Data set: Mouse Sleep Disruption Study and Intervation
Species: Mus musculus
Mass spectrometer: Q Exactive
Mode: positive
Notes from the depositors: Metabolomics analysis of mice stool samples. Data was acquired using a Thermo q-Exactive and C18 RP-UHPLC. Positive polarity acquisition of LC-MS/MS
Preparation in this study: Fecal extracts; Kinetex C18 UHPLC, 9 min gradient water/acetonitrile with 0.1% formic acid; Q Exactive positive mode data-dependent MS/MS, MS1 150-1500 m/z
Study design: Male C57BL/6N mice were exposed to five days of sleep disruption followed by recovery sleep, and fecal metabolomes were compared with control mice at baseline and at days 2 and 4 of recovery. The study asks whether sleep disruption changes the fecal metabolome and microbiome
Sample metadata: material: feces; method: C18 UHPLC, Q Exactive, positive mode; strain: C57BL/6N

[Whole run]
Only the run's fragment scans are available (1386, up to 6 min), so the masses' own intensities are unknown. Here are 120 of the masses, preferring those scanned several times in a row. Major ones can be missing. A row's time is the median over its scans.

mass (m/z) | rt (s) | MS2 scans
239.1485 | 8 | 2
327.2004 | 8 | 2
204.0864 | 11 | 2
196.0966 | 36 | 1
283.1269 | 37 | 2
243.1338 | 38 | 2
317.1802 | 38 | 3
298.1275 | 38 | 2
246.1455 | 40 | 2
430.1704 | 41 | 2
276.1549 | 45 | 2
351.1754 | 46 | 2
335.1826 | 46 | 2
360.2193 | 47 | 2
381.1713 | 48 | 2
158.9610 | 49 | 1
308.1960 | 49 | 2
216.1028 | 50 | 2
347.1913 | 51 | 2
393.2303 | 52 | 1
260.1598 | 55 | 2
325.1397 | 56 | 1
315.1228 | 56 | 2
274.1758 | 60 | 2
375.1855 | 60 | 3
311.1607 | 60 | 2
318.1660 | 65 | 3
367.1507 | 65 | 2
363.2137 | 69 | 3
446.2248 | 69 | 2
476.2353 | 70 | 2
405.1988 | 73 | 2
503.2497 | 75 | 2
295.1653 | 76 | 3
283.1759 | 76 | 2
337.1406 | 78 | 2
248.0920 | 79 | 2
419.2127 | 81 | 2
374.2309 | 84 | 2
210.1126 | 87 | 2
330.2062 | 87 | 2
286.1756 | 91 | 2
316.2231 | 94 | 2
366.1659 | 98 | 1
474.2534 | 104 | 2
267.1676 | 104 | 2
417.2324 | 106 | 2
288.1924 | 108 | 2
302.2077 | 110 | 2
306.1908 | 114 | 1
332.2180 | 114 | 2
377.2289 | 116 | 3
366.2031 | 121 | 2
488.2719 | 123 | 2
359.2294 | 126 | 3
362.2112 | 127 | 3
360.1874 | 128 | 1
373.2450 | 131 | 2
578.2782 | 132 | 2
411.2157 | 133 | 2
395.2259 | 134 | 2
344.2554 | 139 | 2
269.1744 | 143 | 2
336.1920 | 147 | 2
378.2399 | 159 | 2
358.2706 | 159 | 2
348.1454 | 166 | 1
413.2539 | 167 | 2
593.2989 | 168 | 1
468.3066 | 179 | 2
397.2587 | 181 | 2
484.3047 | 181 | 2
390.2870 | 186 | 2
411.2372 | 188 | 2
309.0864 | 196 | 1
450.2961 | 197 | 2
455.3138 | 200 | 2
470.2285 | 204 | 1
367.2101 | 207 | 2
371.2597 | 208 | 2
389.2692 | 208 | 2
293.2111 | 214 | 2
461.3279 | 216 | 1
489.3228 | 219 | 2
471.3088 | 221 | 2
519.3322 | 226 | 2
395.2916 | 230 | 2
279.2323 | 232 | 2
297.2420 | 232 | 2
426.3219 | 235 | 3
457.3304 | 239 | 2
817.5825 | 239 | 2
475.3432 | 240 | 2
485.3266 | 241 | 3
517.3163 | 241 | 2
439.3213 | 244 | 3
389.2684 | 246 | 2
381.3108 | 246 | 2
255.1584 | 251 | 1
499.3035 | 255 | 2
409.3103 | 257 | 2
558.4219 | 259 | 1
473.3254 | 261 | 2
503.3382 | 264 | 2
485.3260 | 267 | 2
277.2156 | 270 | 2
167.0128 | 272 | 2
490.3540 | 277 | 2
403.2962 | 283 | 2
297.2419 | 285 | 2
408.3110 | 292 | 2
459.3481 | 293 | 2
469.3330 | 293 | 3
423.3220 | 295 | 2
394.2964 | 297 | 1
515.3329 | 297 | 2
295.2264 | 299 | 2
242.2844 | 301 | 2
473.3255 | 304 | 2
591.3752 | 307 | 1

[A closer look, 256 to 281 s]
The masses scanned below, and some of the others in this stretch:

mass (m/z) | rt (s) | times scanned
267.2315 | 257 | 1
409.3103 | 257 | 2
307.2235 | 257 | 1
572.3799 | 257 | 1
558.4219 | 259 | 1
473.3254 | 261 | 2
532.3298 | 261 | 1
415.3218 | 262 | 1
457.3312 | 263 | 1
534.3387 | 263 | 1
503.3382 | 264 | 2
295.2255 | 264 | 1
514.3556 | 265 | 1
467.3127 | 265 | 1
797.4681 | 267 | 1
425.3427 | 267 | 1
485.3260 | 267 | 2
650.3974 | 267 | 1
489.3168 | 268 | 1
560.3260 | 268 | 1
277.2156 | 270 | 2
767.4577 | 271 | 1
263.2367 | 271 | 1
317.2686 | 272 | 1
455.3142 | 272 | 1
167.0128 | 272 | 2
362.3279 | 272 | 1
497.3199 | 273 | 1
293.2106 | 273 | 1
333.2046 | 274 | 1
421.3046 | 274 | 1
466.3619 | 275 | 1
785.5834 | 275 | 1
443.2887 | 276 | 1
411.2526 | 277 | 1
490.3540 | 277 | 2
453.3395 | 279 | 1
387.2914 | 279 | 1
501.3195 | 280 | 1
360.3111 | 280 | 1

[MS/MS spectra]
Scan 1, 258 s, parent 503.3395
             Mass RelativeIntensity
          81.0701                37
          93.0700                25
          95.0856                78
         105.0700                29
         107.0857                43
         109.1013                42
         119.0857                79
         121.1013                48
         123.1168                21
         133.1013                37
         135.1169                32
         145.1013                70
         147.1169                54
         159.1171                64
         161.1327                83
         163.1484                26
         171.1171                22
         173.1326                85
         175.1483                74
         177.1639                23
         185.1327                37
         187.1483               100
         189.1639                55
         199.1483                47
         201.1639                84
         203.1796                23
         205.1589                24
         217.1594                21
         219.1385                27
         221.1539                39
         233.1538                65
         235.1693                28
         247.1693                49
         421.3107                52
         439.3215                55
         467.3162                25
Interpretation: Assigned ions: 201.1639 C15H21+, 187.1483 C14H19+, 173.1326 C13H17+, 161.1327 C12H17+, 119.0857 C9H11+, 95.0856 C7H11+. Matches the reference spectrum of ilexgeninA. Formula C30H46O6, ion [M+H]+, structure CC1CCC2(C(=O)O)CCC3(C)C(=CCC4C5(C)CCC(O)C(C)(C(=O)O)C5CCC43C)C2C1(C)O. Class: Prenol lipids.

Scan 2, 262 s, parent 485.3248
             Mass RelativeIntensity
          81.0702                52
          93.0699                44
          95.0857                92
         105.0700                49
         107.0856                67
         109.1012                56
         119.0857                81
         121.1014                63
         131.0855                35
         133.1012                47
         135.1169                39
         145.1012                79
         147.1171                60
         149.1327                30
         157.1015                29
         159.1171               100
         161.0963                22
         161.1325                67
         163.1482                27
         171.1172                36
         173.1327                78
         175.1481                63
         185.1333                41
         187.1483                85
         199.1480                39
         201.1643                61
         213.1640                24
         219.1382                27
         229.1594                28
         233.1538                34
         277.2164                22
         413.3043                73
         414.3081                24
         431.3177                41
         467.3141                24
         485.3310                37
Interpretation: Comes out with scan 1, and the two masses fit one molecule, C30H46O6, as [M+H]+ there and [M+H-H2O]+ here. The ion is then C30H45O5+.

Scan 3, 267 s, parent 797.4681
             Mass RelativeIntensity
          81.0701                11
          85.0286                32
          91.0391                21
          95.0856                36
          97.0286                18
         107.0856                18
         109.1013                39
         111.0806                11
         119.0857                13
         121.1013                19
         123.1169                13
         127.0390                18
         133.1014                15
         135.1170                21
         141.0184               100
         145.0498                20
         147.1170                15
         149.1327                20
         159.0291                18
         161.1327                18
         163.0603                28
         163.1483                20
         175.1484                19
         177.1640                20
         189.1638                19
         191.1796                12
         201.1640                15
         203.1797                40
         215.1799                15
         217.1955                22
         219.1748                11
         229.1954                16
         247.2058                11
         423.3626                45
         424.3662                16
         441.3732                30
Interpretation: Fragments: 423.3626 C30H47O+, 141.0184 C6H5O4+. Tentatively Soyasaponin III, CC1(C)CC(O)C2(C)CCC3(C)C(=CCC4C5(C)CCC(OC6OC(C(=O)O)C(O)C(O)C6OC6OC(CO)C(O)C(O)C6O)C(C)(CO)C5CCC43C)C2C1 or a related isomer (C42H68O14, [M+H]+).
Chance of each structure for C42H68O14 [M+H]+:
  Soyasaponin III, CC1(C)CC(O)C2(C)CCC3(C)C(=CCC4C5(C)CCC(OC6OC(C(=O)O)C(O)C(O)C6OC6OC(CO)C(O)C(O)C6O)C(C)(CO)C5CCC43C)C2C1 0.29
  none of these 0.71

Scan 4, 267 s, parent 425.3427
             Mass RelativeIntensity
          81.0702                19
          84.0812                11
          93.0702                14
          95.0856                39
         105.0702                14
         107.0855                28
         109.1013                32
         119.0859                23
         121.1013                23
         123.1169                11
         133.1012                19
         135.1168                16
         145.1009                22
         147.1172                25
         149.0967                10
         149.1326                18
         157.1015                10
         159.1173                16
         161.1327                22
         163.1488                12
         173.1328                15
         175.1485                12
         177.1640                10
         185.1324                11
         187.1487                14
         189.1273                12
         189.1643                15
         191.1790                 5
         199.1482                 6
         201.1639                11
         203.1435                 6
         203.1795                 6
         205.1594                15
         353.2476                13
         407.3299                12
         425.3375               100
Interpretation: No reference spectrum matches. No confident formula. Fragments with one fitting formula: 147.1172 C11H15+, 121.1013 C9H13+, 109.1013 C8H13+, 107.0855 C8H11+, 95.0856 C7H11+.

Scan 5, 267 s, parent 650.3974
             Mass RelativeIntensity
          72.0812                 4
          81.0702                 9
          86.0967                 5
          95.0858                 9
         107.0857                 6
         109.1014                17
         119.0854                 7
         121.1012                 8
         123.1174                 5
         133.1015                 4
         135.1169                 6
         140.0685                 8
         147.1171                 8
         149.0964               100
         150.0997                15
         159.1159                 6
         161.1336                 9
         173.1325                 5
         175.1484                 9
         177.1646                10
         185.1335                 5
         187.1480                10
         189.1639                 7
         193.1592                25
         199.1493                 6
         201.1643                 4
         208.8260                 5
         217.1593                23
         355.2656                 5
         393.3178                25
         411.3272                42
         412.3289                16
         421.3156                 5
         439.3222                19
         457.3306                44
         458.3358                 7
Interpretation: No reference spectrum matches. No confident formula. Fragments with one fitting formula: 161.1336 C12H17+, 147.1171 C11H15+, 109.1014 C8H13+, 95.0858 C7H11+, 81.0702 C6H9+.

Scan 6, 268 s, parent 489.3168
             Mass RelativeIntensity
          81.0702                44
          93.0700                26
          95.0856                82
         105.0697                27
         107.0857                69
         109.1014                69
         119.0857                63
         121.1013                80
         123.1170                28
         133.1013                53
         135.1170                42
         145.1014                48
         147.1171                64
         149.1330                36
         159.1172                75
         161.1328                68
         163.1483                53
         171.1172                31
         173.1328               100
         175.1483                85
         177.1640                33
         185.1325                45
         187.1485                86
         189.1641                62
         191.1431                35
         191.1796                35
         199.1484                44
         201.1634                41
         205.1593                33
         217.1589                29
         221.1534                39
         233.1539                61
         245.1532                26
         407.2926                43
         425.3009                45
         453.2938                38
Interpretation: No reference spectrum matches. Candidate ion formulas, none certain: C24H45N2O8+, score 0.16. Losses from the precursor: CH2O2 + H2O to 425.3009. Fragments with one fitting formula: 173.1328 C13H17+, 159.1172 C12H15+, 121.1013 C9H13+, 109.1014 C8H13+, 95.0856 C7H11+.

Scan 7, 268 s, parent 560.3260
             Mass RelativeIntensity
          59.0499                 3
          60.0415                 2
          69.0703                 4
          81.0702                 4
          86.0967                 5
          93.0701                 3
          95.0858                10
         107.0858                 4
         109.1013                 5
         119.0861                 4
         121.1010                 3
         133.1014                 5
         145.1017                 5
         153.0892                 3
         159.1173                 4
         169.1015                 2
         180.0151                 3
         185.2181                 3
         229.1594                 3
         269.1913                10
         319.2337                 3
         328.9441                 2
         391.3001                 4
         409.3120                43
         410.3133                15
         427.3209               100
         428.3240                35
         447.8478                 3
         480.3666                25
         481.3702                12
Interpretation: Fragments: 480.3666 C28H50NO5+, 409.3120 C25H45O2S+, 95.0858 C7H11+. Ion formula probably C28H50NO8S+.

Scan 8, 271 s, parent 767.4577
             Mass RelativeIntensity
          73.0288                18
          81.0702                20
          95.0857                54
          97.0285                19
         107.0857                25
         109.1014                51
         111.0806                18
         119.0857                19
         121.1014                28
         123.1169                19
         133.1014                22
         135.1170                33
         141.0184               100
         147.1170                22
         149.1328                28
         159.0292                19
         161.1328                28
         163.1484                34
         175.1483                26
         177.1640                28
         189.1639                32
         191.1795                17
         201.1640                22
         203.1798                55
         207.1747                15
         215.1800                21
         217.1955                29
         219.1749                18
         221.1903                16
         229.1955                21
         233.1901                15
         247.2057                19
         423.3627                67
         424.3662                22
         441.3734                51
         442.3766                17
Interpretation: Likely Soyasaponin IV, CC1(C)CC(O)C2(C)CCC3(C)C(=CCC4C5(C)CCC(OC6OC(C(=O)O)C(O)C(O)C6OC6OCC(O)C(O)C6O)C(C)(CO)C5CCC43C)C2C1 or a close isomer (C41H66O13, [M+H]+). Likely class: Prenol lipids.
Chance of each structure for C41H66O13 [M+H]+:
  Soyasaponin IV, CC1(C)CC(O)C2(C)CCC3(C)C(=CCC4C5(C)CCC(OC6OC(C(=O)O)C(O)C(O)C6OC6OCC(O)C(O)C6O)C(C)(CO)C5CCC43C)C2C1 0.18
  none of these 0.82

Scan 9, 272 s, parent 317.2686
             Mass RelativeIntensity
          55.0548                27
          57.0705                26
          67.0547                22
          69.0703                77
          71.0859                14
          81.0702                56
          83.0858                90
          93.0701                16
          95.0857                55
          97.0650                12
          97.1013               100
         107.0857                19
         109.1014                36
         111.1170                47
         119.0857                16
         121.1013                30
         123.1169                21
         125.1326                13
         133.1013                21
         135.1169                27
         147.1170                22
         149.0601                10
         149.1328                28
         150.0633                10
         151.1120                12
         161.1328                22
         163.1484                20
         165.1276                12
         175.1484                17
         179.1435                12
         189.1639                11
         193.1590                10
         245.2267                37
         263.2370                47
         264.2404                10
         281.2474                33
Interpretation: Peaks explained: 263.2370 C18H31O+, 97.1013 C7H13+, 95.0857 C7H11+, 83.0858 C6H11+, 81.0702 C6H9+, 69.0703 C5H9+. Likely 9,10-Dihydroxystearic acid, CCCCCCCCC(O)C(O)CCCCCCCC(=O)O or a close isomer (C18H36O4, [M+H]+). Likely class: Fatty Acyls.

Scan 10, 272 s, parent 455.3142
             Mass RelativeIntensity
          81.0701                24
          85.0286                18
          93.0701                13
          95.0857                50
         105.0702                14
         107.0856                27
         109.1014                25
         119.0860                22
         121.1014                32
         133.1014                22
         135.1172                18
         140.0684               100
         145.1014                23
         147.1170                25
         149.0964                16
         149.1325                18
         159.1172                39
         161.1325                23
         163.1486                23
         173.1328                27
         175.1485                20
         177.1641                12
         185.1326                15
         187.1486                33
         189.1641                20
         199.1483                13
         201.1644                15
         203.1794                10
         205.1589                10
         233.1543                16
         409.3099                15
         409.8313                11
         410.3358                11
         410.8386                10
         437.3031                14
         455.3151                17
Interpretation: Assigned product ions: 159.1172 C12H15+, 95.0857 C7H11+. The ion is C29H43O4+.

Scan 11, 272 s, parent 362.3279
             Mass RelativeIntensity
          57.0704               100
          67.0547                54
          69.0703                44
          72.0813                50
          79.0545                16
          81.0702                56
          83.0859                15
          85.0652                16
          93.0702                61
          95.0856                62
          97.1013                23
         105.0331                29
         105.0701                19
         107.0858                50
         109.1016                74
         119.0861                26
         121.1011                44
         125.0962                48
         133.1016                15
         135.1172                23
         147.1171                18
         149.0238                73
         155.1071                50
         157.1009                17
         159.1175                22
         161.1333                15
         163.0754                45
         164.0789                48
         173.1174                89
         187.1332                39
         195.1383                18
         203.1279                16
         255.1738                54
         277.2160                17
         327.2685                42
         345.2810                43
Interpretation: Ion formula probably C20H44NO4+. A better scan would help confirm this.

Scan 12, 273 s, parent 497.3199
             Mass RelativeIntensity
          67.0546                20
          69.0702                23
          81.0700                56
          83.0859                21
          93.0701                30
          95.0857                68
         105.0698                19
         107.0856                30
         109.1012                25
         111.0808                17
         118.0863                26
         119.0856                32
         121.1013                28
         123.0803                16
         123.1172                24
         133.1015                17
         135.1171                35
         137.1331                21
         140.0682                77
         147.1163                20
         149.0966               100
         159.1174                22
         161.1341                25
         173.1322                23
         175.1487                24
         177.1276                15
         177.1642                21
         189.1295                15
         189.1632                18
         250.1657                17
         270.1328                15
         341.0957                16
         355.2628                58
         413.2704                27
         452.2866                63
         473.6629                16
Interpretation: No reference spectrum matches. No confident formula. Fragments with one fitting formula: 149.0966 C10H13O+, 135.1171 C10H15+, 119.0856 C9H11+, 95.0857 C7H11+, 81.0700 C6H9+.

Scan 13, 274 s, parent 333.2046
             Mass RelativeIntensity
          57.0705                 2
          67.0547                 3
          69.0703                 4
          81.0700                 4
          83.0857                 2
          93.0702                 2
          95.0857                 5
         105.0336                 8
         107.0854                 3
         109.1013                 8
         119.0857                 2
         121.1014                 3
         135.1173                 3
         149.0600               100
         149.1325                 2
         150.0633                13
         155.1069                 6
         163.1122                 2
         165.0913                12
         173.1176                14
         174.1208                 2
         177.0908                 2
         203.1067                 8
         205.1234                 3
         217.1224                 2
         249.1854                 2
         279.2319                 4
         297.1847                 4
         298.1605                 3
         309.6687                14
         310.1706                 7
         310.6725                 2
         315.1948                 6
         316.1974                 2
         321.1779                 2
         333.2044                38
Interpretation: Fragments: 173.1176 C9H17O3+, 149.0600 C9H9O2+. C20H29O4+; most likely C20H28O4 as [M+H]+. No structure assigned.
Chance of each structure for C20H28O4 [M+H]+:
  7'-carboxy-gamma-tocotrienol, CC(=CCCC1(C)CCc2cc(O)c(C)c(C)c2O1)CCC(=O)O 0.04
  COC(=O)C(C)=CCCC1(C)CCc2c(C)c(O)c(C)c(C)c2O1 (in silico) 0.04
  COC(=O)C1(C)CCCC2(C)c3cc(OC)c(OC)cc3CCC12 0.03
  none of these 0.89

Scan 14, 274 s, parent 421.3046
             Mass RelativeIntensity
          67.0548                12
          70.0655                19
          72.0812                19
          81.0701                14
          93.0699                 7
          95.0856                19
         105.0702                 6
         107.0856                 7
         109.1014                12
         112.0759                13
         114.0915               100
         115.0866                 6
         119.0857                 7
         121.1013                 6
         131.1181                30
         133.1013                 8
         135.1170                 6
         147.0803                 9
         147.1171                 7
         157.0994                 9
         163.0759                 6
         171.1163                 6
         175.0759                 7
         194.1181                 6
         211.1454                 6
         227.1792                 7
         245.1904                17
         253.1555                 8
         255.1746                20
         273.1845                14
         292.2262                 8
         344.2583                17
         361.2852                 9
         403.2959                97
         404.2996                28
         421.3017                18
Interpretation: C24H41N2O4+; most likely C24H40N2O4 as [M+H]+. No structure assigned.

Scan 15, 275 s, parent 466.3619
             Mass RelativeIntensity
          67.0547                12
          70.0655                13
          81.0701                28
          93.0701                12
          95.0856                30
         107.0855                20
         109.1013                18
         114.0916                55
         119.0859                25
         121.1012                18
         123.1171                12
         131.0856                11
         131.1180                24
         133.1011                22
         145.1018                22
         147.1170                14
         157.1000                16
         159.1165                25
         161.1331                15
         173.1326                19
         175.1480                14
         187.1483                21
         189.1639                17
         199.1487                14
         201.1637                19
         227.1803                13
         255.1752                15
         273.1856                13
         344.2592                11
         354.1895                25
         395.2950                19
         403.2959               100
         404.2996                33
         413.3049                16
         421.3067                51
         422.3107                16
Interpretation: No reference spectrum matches. No confident formula. Fragments with one fitting formula: 159.1165 C12H15+, 145.1018 C11H13+, 119.0859 C9H11+, 95.0856 C7H11+, 81.0701 C6H9+.

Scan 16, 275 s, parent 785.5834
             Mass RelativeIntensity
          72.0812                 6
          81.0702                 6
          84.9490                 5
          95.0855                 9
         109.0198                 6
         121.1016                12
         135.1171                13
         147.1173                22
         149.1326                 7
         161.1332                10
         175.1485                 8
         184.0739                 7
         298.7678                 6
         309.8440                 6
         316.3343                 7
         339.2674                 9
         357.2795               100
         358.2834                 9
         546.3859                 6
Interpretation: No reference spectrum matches. No confident formula. Fragments with one fitting formula: 161.1332 C12H17+, 147.1173 C11H15+, 135.1171 C10H15+, 121.1016 C9H13+, 95.0855 C7H11+.

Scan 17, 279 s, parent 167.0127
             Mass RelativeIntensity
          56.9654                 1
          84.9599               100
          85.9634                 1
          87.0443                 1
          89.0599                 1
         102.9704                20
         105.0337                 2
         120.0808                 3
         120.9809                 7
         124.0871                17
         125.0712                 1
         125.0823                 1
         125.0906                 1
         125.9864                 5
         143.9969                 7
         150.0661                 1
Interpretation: Likely calcium adduct ion: CaC5H7N2O2+.

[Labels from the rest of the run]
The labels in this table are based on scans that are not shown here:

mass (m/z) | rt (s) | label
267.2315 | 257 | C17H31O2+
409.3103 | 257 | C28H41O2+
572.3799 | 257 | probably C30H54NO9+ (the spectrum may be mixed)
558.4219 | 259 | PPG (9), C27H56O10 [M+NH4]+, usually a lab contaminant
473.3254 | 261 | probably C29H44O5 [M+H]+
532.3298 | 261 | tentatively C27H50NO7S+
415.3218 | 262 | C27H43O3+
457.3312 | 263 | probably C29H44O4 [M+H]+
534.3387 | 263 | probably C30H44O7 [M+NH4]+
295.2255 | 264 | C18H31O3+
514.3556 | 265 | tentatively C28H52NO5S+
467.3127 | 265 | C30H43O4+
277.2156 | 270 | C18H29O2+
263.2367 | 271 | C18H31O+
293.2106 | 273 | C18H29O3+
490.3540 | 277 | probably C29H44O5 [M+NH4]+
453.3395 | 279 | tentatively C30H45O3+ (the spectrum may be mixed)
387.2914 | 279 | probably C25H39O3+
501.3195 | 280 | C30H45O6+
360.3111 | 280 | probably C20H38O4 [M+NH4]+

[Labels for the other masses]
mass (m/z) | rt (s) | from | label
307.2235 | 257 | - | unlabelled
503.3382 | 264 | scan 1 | putatively ilexgeninA, C30H46O6 [M+H]+
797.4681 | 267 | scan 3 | tentatively Soyasaponin III or an isomer, C42H68O14 [M+H]+
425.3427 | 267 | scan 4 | unlabelled
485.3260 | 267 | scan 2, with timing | probably [M+H-H2O]+ of the molecule that gives 503.3382 (putatively ilexgeninA)
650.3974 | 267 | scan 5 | unlabelled
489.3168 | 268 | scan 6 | unlabelled
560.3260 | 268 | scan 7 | tentatively C28H50NO8S+
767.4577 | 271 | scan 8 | likely Soyasaponin IV or an isomer, C41H66O13 [M+H]+
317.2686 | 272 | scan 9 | likely 9,10-Dihydroxystearic acid or an isomer, C18H36O4 [M+H]+
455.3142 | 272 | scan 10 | C29H43O4+
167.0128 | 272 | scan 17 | probably a calcium adduct ion
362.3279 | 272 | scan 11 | tentatively C20H44NO4+
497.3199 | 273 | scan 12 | unlabelled
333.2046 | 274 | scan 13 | probably C20H28O4 [M+H]+
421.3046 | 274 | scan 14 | probably C24H40N2O4 [M+H]+
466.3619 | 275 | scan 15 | unlabelled
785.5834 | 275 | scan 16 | unlabelled
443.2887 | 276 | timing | probably [M+Na]+ of the molecule that gives 421.3046 (C24H40N2O4)
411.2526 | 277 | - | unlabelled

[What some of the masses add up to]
- At 264 s, 2 masses probably come from one molecule, putatively ilexgeninA (C30H46O6): 503.3382 [M+H]+ and 485.3260 [M+H-H2O]+.
- At 274 s, 2 masses probably come from one molecule, C24H40N2O4: 421.3046 [M+H]+ and 443.2887 [M+Na]+.